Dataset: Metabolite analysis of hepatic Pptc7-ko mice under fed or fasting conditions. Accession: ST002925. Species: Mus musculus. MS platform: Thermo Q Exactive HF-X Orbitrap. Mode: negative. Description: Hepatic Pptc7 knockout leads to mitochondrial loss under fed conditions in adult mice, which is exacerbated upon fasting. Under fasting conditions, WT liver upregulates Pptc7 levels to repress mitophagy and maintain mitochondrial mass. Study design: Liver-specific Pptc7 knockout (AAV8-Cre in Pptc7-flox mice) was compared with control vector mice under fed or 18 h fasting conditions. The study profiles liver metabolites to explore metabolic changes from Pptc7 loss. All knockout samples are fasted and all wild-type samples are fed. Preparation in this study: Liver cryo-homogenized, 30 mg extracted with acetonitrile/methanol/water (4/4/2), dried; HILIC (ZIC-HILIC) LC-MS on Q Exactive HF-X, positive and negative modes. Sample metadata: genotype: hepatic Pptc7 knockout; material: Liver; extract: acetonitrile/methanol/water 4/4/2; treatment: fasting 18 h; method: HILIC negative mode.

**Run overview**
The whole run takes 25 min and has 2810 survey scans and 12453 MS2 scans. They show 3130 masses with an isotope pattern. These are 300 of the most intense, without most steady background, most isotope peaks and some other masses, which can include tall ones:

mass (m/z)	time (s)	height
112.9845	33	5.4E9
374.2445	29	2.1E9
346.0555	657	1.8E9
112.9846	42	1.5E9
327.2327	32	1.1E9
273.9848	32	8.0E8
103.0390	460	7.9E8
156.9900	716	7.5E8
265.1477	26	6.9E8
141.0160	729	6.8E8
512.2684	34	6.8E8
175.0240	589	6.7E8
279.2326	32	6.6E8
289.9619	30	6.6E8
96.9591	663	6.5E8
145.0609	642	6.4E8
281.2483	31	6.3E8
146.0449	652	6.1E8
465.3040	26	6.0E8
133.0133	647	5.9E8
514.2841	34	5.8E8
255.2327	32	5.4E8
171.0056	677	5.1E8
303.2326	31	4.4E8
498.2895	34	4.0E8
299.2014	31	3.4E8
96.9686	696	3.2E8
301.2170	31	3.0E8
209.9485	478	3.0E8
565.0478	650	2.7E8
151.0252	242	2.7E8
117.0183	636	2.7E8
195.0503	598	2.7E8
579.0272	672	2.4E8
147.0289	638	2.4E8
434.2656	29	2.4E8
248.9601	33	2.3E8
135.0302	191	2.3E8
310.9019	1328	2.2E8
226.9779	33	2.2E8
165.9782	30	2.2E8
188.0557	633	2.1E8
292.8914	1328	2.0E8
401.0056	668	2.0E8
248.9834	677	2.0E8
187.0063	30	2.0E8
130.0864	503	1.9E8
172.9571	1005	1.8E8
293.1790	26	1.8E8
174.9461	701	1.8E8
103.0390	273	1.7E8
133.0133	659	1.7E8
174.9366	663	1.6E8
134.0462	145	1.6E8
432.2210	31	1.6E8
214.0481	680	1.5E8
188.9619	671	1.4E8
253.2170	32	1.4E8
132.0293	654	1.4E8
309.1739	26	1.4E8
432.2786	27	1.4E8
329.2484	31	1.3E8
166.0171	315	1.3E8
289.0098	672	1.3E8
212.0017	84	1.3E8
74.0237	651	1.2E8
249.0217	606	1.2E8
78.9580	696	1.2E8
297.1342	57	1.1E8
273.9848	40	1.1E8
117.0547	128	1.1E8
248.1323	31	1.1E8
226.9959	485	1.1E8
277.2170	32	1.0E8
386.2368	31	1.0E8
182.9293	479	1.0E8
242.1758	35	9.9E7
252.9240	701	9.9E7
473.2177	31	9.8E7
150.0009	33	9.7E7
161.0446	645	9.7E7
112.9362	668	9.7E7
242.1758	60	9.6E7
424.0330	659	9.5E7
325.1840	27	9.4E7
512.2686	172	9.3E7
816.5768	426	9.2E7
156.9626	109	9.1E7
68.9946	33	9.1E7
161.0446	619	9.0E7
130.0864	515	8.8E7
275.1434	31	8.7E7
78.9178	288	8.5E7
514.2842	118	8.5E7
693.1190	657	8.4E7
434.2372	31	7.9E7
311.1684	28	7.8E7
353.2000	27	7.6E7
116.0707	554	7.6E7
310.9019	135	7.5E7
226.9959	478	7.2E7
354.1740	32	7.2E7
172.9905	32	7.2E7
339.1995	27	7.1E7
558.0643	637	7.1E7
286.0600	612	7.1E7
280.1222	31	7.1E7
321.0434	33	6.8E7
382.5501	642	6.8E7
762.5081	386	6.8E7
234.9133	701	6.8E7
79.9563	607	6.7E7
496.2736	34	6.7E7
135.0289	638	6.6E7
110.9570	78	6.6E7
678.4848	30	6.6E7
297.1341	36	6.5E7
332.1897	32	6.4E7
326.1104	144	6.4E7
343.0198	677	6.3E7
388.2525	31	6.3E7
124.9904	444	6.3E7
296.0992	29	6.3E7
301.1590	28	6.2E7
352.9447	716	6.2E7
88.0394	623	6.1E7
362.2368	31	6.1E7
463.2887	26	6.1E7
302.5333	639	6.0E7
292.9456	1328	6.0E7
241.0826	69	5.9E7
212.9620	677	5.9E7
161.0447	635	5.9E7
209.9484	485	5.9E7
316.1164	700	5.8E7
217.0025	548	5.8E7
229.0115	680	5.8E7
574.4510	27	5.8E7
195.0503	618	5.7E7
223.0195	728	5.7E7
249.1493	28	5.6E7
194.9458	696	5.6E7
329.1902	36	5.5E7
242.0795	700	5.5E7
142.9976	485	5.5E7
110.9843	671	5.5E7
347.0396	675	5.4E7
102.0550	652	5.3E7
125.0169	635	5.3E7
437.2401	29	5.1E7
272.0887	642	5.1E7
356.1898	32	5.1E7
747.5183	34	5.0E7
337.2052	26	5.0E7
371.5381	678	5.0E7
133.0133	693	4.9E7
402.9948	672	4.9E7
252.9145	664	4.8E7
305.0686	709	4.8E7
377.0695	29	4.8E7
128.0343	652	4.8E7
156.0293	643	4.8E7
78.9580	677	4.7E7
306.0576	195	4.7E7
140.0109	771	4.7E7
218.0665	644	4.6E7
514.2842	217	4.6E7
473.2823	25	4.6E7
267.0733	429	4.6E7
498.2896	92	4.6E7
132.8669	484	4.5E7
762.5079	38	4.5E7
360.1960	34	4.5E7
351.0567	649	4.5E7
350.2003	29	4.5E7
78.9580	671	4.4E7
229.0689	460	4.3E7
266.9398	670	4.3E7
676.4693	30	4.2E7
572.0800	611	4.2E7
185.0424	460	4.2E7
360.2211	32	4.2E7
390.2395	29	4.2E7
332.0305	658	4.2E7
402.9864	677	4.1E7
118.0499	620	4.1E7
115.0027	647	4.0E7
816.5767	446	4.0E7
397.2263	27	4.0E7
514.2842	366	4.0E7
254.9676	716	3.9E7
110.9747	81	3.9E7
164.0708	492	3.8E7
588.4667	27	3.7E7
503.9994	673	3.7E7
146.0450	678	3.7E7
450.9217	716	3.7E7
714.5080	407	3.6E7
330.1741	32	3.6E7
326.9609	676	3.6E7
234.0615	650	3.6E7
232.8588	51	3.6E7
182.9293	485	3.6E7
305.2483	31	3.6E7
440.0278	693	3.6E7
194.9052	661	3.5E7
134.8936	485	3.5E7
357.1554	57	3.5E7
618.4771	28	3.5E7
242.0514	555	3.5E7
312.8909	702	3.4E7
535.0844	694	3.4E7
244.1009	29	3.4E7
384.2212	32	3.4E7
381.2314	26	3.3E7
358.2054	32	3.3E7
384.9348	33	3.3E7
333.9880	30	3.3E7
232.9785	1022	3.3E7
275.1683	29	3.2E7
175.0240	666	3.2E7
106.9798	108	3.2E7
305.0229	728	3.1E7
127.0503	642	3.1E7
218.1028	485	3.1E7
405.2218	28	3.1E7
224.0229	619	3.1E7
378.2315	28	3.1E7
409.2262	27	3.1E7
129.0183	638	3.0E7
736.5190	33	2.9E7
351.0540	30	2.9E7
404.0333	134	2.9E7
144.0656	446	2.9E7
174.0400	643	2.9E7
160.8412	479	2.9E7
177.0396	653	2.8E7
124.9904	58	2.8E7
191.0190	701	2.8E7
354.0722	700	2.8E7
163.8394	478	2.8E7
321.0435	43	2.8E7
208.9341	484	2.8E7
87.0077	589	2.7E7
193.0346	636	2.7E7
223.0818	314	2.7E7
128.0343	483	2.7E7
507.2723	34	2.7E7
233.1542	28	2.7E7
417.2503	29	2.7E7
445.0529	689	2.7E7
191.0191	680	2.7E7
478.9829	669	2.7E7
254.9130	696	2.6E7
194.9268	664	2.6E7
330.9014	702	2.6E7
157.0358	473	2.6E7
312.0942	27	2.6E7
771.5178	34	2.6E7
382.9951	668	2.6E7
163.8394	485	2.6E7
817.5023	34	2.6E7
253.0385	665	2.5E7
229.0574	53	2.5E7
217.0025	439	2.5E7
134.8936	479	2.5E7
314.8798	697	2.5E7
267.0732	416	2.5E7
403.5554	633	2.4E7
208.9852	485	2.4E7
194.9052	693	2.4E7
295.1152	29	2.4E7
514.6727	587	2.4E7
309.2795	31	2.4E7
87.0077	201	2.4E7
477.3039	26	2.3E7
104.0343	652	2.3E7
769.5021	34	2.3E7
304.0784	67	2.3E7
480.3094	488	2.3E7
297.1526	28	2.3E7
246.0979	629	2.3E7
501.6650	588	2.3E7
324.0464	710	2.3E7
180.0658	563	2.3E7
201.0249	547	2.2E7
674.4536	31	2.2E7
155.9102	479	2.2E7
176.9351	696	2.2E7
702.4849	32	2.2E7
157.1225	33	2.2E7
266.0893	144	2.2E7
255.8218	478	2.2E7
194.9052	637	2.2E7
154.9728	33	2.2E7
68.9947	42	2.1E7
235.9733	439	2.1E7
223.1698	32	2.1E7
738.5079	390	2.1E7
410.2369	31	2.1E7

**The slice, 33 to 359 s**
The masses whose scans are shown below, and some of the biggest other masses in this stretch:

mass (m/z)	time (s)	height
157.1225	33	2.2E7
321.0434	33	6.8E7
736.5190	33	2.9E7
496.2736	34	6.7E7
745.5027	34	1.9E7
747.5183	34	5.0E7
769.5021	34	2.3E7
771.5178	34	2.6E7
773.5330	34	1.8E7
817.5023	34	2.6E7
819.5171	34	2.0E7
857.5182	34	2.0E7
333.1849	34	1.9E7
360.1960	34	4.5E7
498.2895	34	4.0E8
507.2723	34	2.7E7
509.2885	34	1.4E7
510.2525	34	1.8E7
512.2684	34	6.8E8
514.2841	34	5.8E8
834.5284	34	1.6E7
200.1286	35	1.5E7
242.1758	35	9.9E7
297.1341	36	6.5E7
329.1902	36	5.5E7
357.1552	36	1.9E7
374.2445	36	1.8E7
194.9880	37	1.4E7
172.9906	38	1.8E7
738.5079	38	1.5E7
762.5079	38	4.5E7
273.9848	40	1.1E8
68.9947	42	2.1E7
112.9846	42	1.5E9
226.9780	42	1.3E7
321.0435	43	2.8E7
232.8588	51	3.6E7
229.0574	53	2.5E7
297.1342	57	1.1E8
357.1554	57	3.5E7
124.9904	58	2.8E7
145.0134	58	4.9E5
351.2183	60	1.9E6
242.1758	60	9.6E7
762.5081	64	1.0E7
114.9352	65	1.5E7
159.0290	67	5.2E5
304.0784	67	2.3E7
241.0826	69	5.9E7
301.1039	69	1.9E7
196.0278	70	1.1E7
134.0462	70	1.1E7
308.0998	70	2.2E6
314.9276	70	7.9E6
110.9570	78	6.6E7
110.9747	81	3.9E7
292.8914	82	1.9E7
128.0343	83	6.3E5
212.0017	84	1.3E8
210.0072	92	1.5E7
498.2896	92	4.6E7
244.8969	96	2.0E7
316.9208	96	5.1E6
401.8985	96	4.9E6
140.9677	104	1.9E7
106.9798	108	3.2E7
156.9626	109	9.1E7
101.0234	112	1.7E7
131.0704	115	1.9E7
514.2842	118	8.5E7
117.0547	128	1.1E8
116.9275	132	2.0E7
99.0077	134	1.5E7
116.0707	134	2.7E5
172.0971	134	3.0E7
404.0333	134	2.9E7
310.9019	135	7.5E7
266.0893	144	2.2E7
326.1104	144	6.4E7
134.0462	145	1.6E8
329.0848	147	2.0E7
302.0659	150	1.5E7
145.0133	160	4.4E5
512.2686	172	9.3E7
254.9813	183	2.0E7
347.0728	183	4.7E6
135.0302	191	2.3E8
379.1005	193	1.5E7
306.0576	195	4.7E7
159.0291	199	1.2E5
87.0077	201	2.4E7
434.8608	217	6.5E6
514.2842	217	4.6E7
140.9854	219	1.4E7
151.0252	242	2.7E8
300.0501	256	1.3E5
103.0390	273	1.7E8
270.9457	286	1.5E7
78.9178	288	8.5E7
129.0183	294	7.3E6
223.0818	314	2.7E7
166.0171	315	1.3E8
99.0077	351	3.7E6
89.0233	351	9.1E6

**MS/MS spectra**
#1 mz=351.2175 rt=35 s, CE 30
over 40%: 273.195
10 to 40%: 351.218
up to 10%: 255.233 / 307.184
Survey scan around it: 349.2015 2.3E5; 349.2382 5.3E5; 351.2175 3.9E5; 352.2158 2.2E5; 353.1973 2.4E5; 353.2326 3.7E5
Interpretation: Candidate ion formulas, none certain: C21H27N4O-, score 0.49. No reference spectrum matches.

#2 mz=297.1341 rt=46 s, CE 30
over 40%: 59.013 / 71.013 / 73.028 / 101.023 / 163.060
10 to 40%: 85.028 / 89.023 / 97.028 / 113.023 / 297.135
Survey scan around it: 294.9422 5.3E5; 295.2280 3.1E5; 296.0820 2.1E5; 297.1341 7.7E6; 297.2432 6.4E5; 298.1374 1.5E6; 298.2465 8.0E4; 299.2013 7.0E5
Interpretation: Likely formula C15H22O6 ([M-H]-, ion C15H21O6-). (p = 0.99).
Fragment ions: m/z 297.135 C15H21O6- (precursor) | m/z 163.060 C6H11O5- (C9H10O lost) | m/z 113.023 C5H5O3- (C10H16O3 lost) | m/z 101.023 C4H5O3- (C11H16O3 lost) | m/z 97.028 C5H5O2- | m/z 89.023 C3H5O3- | m/z 85.028 C4H5O2- | m/z 73.028 C3H5O2- | m/z 71.013 C3H3O2- | m/z 59.013 C2H3O2-

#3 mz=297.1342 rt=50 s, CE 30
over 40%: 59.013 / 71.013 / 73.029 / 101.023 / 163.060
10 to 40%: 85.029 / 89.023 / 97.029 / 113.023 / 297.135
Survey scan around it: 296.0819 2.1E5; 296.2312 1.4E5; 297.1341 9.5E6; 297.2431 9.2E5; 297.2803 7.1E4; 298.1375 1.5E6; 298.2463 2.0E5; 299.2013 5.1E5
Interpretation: Likely formula C15H22O6 ([M-H]-, ion C15H21O6-). (p = 0.99).
Fragment ions: m/z 297.135 C15H21O6- (precursor) | m/z 163.060 C6H11O5- (C9H10O lost) | m/z 113.023 C5H5O3- (C10H16O3 lost) | m/z 101.023 C4H5O3- (C11H16O3 lost) | m/z 97.029 C5H5O2- | m/z 89.023 C3H5O3- | m/z 85.029 C4H5O2- | m/z 73.029 C3H5O2- | m/z 71.013 C3H3O2- | m/z 59.013 C2H3O2-

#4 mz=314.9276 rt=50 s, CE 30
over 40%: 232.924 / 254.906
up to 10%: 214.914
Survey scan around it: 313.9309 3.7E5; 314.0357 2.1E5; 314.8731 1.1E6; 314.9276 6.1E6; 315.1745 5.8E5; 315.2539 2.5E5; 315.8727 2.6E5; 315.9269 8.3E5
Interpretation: Reads as inorganic or metal-containing ion. (p = 0.80)

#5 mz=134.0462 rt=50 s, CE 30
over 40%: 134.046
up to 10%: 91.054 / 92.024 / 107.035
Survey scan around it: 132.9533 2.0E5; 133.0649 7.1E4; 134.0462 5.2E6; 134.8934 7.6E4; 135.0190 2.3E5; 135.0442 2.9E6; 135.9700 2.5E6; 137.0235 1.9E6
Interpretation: Ion formula C5H4N5-; adduct and structure open. (p = 1.00).
Fragment ions: m/z 134.046 C5H4N5- (precursor) | m/z 107.035 C4H3N4- (HCN lost) | m/z 92.024 C4H2N3- (CH2N2 lost)

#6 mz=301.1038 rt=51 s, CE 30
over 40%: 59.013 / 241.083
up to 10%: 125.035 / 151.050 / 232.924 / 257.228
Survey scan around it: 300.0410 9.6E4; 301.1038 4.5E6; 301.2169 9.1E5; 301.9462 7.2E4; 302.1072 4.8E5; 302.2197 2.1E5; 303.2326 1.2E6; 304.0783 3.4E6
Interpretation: Best ion formula, uncertain: C12H17N2O7-. Another ion of the same compound would help confirm this.

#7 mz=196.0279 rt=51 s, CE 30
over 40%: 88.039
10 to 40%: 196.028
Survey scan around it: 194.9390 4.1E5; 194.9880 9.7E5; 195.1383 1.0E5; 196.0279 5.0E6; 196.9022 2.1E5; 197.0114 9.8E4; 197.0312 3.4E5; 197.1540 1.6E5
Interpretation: Best ion formula, uncertain: C5H10NO5S-. (p = 0.52).
Candidates for C5H11NO5S [M-H]-, with the chance of each: 47% Tauropine, CC(NCCS(=O)(=O)O)C(=O)O | 53% none of these
Fragment ions: m/z 196.028 C5H10NO5S- (precursor) | m/z 88.039 C3H6NO2- (C2H4O3S lost)

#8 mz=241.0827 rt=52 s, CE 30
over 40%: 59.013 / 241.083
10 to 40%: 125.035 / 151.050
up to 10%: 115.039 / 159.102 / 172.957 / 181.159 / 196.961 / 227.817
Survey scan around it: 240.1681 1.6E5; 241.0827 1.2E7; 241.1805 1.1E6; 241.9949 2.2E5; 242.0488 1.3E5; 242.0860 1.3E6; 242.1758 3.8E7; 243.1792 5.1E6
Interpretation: Appears at about the same time as scan 6, and the two masses fit one molecule, C10H14N2O5, as [M+CH3COO]- there and [M-H]- here. Without that clue: Candidate ion formulas, none certain: C10H13N2O5-, score 0.93. Top candidate: [M-H]- of C10H14N2O5. Under C10H13N2O5-: fragment formulas: 151.050 C7H7N2O2-, 125.035 C5H5N2O2-, 115.039 C5H7O3-, 59.013 C2H3O2-. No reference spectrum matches.

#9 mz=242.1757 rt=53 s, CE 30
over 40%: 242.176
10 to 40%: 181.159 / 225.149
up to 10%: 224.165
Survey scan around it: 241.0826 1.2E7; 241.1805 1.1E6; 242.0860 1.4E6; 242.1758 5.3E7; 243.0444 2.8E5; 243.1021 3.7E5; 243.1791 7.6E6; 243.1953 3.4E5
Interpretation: Best ion formula, uncertain: C13H24NO3-. This spectrum alone may not be enough to confirm it.

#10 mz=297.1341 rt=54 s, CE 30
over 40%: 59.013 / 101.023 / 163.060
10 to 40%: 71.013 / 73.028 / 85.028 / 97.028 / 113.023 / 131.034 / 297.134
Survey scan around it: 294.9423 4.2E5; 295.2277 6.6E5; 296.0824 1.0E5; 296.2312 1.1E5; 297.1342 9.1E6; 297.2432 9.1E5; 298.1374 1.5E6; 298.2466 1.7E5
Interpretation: Ion formula C15H21O6-; adduct and structure open. (p = 1.00).
Fragment ions: m/z 297.134 C15H21O6- (precursor) | m/z 163.060 C6H11O5- (C9H10O lost) | m/z 131.034 C5H7O4- (C10H14O2 lost) | m/z 113.023 C5H5O3- (C10H16O3 lost) | m/z 101.023 C4H5O3- (C11H16O3 lost) | m/z 97.028 C5H5O2- | m/z 85.028 C4H5O2- | m/z 73.028 C3H5O2- | m/z 71.013 C3H3O2- | m/z 59.013 C2H3O2-

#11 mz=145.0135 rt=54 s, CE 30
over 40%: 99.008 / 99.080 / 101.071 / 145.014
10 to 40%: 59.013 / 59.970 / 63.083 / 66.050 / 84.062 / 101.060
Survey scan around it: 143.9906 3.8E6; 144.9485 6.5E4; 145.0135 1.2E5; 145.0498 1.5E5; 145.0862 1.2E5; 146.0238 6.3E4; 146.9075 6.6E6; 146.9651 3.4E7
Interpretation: Best ion formula, uncertain: C5H5O5-. This scan alone may not settle the call. The spectrum may be mixed.

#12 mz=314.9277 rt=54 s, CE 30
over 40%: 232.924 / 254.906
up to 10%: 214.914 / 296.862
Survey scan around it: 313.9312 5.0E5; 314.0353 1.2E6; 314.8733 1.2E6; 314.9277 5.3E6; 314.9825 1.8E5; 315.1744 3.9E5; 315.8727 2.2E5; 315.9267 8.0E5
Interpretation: Reads as inorganic or metal-containing ion. (p = 0.80)

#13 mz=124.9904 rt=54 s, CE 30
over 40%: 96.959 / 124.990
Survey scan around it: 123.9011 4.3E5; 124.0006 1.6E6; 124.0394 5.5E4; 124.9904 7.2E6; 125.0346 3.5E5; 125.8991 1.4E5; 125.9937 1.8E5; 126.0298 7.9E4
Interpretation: Likely formula C2H6O4S ([M-H]-, ion C2H5O4S-). (p = 0.85).
Candidates for C2H6O4S [M-H]-, with the chance of each: 48% Isethionic acid, O=S(=O)(O)CCO | 18% Ethyl sulfate, CCOS(=O)(=O)O | 34% none of these
Fragment ions: m/z 124.990 C2H5O4S- (precursor) | m/z 96.959 HO4S- (C2H4 lost)

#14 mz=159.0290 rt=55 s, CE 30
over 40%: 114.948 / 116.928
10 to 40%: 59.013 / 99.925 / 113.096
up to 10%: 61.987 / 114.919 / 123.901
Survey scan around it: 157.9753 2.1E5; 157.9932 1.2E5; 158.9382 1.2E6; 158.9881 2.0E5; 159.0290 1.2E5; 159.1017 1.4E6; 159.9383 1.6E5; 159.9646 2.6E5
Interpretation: Ion formula C6H7O5-; adduct and structure open. The spectrum may be mixed.

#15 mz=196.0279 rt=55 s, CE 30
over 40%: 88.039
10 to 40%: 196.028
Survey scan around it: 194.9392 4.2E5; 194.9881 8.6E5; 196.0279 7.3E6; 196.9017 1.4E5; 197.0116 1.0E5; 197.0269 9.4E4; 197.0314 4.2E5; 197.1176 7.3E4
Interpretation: Best ion formula, uncertain: C5H10NO5S-. (p = 0.52).
Candidates for C5H11NO5S [M-H]-, with the chance of each: 47% Tauropine, CC(NCCS(=O)(=O)O)C(=O)O | 53% none of these
Fragment ions: m/z 196.028 C5H10NO5S- (precursor) | m/z 88.039 C3H6NO2- (C2H4O3S lost)

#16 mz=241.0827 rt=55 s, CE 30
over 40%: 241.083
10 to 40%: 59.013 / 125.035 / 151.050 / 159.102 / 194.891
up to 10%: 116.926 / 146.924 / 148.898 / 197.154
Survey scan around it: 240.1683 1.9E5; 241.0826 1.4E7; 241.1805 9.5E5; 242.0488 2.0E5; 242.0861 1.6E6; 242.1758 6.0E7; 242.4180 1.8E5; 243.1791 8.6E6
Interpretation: Appears at about the same time as scan 6, and together they fit one molecule, C10H14N2O5, as [M+CH3COO]- there and [M-H]- here. Without that clue: Formula: undetermined. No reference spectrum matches.

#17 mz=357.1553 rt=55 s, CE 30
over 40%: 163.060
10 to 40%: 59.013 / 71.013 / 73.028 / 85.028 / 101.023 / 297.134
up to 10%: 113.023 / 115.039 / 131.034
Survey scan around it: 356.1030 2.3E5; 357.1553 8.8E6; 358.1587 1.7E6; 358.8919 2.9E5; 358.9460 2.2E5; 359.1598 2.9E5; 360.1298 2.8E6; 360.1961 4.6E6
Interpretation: Comes out with scan 2, and together they fit one molecule, C15H22O6, as [M-H]- there and [M+CH3COO]- here. So this ion is probably C17H25O8-.
Fragment ions: m/z 163.060 C6H11O5- (C11H14O3 lost) | m/z 131.034 C5H7O4- | m/z 115.039 C5H7O3- | m/z 113.023 C5H5O3- | m/z 101.023 C4H5O3- | m/z 85.028 C4H5O2- | m/z 73.028 C3H5O2- | m/z 71.013 C3H3O2- | m/z 59.013 C2H3O2-

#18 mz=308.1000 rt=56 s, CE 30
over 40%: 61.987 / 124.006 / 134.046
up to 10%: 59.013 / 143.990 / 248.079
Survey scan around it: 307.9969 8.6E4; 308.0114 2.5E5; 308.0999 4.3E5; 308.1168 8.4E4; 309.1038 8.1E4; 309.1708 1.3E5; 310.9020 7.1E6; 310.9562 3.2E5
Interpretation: Best ion formula, uncertain: C12H14N5O5-. (p = 0.75).
Fragment ions: m/z 134.046 C5H4N5- (C7H10O5 lost) | m/z 59.013 C2H3O2-

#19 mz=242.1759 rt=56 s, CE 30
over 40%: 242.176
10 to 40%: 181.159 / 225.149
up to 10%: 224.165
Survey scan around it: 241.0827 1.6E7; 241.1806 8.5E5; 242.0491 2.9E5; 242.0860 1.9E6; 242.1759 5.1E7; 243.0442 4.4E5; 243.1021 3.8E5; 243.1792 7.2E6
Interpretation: Best ion formula, uncertain: C13H24NO3-. This spectrum alone may not be enough to confirm it.

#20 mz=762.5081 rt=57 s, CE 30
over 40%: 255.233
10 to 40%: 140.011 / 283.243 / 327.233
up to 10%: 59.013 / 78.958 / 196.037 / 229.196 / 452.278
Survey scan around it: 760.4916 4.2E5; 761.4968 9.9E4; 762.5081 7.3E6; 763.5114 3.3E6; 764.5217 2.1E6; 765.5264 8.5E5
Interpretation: Fragments are those of a phosphatidylethanolamine. Mass fits PE 16:0_22:6, C43H74NO8P, as [M-H]-.
Fragment ions: m/z 452.278 C28H38NO4- | m/z 196.037 C5H11NO5P- | m/z 140.011 C2H7NO4P- | m/z 78.958 O3P- | m/z 59.013 C2H3O2-

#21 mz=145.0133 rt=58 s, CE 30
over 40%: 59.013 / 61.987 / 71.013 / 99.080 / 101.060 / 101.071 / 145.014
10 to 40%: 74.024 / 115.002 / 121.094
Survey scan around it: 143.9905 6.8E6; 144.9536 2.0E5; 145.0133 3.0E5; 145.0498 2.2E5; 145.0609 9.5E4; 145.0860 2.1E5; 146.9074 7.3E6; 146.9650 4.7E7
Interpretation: Ion formula C5H5O5-; adduct and structure open. This scan alone may not settle the call. The spectrum may be mixed.

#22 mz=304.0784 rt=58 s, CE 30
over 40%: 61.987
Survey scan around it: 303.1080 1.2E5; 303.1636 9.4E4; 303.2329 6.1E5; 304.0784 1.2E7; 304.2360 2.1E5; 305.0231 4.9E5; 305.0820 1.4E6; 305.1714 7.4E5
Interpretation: Appears at about the same time as scan 6, and together they fit one molecule, C10H14N2O5, as [M+CH3COO]- there and [M+NO3]- here. Without that clue: Candidate ion formulas, none certain: C10H14N3O8-, score 0.79; C16H12F2NO3-, score 0.20. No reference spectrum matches.

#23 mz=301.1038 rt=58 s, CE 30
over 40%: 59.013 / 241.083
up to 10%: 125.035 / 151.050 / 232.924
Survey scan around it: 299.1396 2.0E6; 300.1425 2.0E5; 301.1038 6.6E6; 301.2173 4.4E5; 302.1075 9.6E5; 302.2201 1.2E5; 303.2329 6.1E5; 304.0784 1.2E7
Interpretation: Ion formula C12H17N2O7-; adduct and structure open. Another ion of the same compound would help confirm this.

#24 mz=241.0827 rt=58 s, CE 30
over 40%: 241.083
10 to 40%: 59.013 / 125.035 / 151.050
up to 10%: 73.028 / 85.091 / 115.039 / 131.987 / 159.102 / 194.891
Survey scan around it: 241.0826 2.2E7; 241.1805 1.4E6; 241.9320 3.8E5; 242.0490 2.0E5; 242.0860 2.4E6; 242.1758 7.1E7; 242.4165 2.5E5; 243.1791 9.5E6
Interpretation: Appears at about the same time as scan 6, and together they fit one molecule, C10H14N2O5, as [M+CH3COO]- there and [M-H]- here. So this ion is probably C10H13N2O5-.
Fragment ions: m/z 241.083 C10H13N2O5- (precursor) | m/z 151.050 C7H7N2O2- (C3H6O3 lost) | m/z 125.035 C5H5N2O2- (C5H8O3 lost) | m/z 115.039 C5H7O3- (C5H6N2O2 lost) | m/z 73.028 C3H5O2- (C7H8N2O3 lost) | m/z 59.013 C2H3O2- (C8H10N2O3 lost)

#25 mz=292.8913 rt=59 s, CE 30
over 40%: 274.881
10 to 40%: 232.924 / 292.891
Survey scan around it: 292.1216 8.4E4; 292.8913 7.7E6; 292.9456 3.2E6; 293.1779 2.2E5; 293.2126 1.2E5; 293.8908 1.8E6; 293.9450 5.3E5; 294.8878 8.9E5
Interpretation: Reads as inorganic or metal-containing ion. This scan alone may not settle the call. (p = 0.78)

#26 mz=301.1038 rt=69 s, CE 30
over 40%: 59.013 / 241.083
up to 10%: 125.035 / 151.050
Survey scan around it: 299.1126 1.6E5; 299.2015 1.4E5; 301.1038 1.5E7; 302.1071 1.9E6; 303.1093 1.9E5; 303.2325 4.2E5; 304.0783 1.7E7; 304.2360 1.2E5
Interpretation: Ion formula C12H17N2O7-; adduct and structure open.

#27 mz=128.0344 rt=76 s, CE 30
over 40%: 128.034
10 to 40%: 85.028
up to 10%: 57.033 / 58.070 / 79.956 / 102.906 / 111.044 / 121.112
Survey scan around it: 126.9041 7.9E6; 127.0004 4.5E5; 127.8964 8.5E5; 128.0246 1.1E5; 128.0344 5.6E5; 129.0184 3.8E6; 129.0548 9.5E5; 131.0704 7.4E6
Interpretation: Neutral losses: HNCO to 85.028. Formula: undetermined. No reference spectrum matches. The spectrum may be mixed.

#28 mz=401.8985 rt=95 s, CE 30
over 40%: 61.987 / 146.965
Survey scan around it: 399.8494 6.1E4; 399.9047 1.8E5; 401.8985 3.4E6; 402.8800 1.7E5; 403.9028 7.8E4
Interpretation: Likely salt cluster ion: N5O15Na4-. (p = 0.97)

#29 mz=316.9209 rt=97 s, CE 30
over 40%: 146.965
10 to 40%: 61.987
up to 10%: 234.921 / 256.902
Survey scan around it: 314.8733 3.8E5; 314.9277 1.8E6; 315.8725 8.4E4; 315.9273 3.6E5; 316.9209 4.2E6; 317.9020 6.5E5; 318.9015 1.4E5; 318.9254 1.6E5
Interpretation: Reads as inorganic or metal-containing ion. (p = 0.65)

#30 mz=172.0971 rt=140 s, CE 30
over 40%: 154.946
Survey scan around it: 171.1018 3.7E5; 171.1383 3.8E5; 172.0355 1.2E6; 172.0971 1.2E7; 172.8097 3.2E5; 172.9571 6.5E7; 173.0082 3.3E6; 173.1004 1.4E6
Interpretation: Best ion formula, uncertain: C8H14NO3-. This scan alone may not settle the call. Some main peaks are unassigned, so the spectrum may be mixed.

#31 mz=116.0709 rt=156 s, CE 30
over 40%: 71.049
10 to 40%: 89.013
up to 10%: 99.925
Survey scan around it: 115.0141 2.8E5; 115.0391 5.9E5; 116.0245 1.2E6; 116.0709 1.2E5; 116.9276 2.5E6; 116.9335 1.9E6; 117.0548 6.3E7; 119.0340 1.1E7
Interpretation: Likely formula C5H11NO2 ([M-H]-, ion C5H10NO2-). (p = 0.83) The spectrum may be mixed.
Fragment ions: m/z 71.049 C4H7O- (CH3NO lost)

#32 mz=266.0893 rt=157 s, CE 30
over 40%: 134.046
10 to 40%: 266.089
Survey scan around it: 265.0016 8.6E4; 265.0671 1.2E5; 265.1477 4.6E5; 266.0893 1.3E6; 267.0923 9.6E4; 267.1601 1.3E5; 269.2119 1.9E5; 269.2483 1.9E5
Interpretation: [M-H]- of C10H13N5O4; a weak lead is Adenosine, Nc1ncnc2c1ncn2C1OC(CO)C(O)C1O or something close to it. (p = 0.62).
Candidates for C10H13N5O4 [M-H]-, with the chance of each: 38% Adenosine, Nc1ncnc2c1ncn2C1OC(CO)C(O)C1O | 9% 2-(hydroxymethyl)-5-(2-imino-1H-purin-9-yl)oxolane-3,4-diol, N=c1nc2c(c[nH]1)ncn2C1OC(CO)C(O)C1O | 6% Nc1nncc2c1ncn2C1OC(CO)C(O)C1O | 4% Nc1cnnc2c1ncn2C1OC(CO)C(O)C1O | 43% none of these
Fragment ions: m/z 266.089 C10H12N5O4- (precursor) | m/z 134.046 C5H4N5- (C5H8O4 lost)

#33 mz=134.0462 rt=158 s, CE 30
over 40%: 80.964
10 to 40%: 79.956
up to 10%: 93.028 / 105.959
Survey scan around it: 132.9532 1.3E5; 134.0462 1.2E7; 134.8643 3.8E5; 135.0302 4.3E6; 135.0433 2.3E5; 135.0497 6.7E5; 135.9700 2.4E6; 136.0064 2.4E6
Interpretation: Ion formula C4H8NO4-; adduct and structure open. Possibly formed in the source. Some main peaks are unassigned, so the spectrum may be mixed.

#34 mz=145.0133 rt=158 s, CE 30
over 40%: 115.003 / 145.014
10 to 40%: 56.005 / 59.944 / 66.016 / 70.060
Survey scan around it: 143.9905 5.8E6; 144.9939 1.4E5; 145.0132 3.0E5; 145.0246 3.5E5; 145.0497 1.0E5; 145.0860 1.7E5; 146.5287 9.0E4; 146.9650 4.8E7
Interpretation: Best ion formula, uncertain: C5H5O5-. This scan alone may not settle the call. The spectrum may be mixed.

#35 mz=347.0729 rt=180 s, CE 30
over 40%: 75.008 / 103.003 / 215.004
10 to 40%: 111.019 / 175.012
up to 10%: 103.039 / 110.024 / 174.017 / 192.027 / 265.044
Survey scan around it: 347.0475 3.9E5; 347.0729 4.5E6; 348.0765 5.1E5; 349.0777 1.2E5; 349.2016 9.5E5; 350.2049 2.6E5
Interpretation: Formula: undetermined. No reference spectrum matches.

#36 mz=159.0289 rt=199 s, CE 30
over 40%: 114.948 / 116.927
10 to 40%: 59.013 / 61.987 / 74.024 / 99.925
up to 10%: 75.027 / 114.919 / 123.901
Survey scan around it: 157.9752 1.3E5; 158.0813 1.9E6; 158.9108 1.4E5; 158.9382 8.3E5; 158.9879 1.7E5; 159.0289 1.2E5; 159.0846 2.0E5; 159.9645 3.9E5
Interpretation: Ion formula C6H7O5-; adduct and structure open. Some main peaks are unassigned, so the spectrum may be mixed. The spectrum may be mixed.

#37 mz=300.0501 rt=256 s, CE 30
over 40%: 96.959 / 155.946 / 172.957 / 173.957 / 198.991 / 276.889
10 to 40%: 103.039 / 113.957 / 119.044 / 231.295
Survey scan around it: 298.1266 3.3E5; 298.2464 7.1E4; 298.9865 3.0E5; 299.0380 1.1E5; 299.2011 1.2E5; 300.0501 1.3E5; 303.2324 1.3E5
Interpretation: Reads as inorganic or metal-containing ion. (p = 0.80)

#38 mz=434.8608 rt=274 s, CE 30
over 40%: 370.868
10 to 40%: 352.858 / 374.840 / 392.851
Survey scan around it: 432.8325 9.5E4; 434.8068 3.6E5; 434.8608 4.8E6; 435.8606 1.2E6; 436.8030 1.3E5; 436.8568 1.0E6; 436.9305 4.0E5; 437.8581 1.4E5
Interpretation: Reads as inorganic or metal-containing ion. (p = 0.80)

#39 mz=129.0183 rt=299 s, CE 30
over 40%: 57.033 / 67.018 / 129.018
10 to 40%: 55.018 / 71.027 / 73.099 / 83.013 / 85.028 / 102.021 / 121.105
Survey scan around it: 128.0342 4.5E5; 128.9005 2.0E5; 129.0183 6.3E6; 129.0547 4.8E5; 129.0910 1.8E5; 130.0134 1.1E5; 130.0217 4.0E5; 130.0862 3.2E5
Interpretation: Neutral losses: CO2 to 85.028, CH2O2 to 83.013, C2H2O3 to 55.018. Formula: undetermined. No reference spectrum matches.

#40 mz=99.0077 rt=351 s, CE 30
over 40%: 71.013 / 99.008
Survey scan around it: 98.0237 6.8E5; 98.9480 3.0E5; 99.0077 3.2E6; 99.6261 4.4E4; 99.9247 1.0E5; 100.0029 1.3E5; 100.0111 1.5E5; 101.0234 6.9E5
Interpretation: Neutral losses: CO to 71.013. Formula: undetermined. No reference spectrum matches.

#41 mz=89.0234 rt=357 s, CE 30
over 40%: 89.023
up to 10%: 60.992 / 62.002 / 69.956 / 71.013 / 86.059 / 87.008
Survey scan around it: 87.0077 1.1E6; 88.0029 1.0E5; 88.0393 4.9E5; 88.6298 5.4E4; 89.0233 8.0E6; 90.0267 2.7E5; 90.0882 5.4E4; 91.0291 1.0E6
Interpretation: Neutral losses: H2O to 71.013, C2H4 to 60.992. Formula: undetermined. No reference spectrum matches.

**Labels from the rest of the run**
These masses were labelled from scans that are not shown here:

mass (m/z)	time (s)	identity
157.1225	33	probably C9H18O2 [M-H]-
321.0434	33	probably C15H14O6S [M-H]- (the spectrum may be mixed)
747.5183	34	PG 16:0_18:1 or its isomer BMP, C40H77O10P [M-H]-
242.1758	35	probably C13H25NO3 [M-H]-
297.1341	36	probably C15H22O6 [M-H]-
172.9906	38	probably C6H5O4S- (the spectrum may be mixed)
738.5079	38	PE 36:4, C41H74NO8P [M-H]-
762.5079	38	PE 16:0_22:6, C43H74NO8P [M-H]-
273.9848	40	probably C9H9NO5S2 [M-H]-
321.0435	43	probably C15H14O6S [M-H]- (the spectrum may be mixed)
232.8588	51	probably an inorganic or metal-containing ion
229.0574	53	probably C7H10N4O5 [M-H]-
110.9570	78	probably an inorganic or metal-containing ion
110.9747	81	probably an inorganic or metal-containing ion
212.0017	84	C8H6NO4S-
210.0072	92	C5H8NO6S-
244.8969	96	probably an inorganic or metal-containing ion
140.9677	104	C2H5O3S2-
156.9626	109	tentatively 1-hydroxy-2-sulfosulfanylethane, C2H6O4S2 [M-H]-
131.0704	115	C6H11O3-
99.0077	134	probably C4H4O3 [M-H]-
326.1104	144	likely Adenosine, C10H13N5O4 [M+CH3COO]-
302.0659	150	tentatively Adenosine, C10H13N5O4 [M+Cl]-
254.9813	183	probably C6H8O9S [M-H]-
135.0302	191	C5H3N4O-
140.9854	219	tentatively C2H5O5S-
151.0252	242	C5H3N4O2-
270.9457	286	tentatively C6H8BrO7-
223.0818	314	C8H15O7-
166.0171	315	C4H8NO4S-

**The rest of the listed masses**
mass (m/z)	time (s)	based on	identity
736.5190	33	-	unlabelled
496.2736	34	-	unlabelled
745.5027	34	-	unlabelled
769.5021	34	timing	probably [M+Na-2H]- of the molecule that gives 747.5183 (PG 16:0_18:1 or its isomer BMP)
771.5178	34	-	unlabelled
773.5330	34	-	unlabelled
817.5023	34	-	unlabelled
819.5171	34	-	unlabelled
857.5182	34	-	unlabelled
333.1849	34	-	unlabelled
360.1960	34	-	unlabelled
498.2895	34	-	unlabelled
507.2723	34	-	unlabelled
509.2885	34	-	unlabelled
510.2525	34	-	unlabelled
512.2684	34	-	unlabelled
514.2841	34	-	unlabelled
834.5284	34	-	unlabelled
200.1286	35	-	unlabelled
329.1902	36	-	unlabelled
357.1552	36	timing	probably [M+CH3COO]- of the molecule that gives 297.1341 (C15H22O6)
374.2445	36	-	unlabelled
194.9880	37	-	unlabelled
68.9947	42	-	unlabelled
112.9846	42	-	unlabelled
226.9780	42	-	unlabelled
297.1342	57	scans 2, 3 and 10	probably C15H22O6 [M-H]-
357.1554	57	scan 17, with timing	probably [M+CH3COO]- of the molecule that gives 297.1342 (C15H22O6)
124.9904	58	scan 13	probably C2H6O4S [M-H]-
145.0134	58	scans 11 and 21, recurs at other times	tentatively C5H5O5- (the spectrum may be mixed) (perhaps background, or a peak's tail)
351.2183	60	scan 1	unlabelled
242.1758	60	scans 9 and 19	tentatively C13H24NO3-
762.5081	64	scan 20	PE 16:0_22:6, C43H74NO8P [M-H]-
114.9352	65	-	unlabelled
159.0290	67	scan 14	probably C6H7O5- (the spectrum may be mixed)
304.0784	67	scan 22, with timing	probably [M+NO3]- of the molecule that gives 241.0826 (C10H14N2O5)
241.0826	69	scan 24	C10H13N2O5-, which with 301.1039 and 304.0784 fits [M-H]- of C10H14N2O5
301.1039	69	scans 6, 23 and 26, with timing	probably [M+CH3COO]- of the molecule that gives 241.0826 (C10H14N2O5)
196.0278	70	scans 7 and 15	tentatively C5H10NO5S-
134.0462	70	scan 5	C5H4N5-
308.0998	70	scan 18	tentatively C12H14N5O5-
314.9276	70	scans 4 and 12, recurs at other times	probably an inorganic or metal-containing ion (perhaps background, or a peak's tail)
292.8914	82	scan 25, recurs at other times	probably an inorganic or metal-containing ion (perhaps background, or a peak's tail)
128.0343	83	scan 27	unlabelled
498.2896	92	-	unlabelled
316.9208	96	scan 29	probably an inorganic or metal-containing ion
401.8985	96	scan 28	probably a salt cluster ion
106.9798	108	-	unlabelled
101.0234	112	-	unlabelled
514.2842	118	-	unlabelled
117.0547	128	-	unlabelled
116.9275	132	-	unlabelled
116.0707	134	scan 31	probably C5H11NO2 [M-H]- (the spectrum may be mixed)
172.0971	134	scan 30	tentatively C8H14NO3- (the spectrum may be mixed)
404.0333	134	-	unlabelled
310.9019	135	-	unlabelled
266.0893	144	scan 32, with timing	probably [M-H]- of the molecule that gives 326.1104 (likely Adenosine)
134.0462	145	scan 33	probably C4H8NO4- (the spectrum may be mixed)
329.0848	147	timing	probably [M+NO3]- of the molecule that gives 326.1104 (likely Adenosine)
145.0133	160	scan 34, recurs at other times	tentatively C5H5O5- (the spectrum may be mixed) (perhaps background, or a peak's tail)
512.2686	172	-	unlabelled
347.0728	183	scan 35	unlabelled
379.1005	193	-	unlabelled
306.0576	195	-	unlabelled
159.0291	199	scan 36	probably C6H7O5- (the spectrum may be mixed)
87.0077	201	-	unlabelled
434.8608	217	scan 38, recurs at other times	probably an inorganic or metal-containing ion (perhaps background, or a peak's tail)
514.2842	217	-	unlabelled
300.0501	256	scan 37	probably an inorganic or metal-containing ion
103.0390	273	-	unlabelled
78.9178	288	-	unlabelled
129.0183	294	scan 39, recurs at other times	unlabelled (perhaps background, or a peak's tail)
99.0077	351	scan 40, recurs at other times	unlabelled (perhaps background, or a peak's tail)
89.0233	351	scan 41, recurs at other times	unlabelled (perhaps background, or a peak's tail)

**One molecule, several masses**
- At 34 s, 2 masses probably come from one molecule, PG 16:0_18:1 or its isomer BMP (C40H77O10P): 747.5183 [M-H]- and 769.5021 [M+Na-2H]-.
- At 36 s, 2 masses probably come from one molecule, C15H22O6: 297.1341 [M-H]- and 357.1552 [M+CH3COO]-.
- At 57 s, 2 masses probably come from one molecule, C15H22O6: 297.1342 [M-H]- and 357.1554 [M+CH3COO]-.
- At 69 s, 3 masses probably come from one molecule, C10H14N2O5: 241.0826 [M-H]-, 301.1039 [M+CH3COO]- and 304.0784 [M+NO3]-.
- At 144 s, 3 masses probably come from one molecule, likely Adenosine (C10H13N5O4): 326.1104 [M+CH3COO]-, 266.0893 [M-H]- and 329.0848 [M+NO3]-.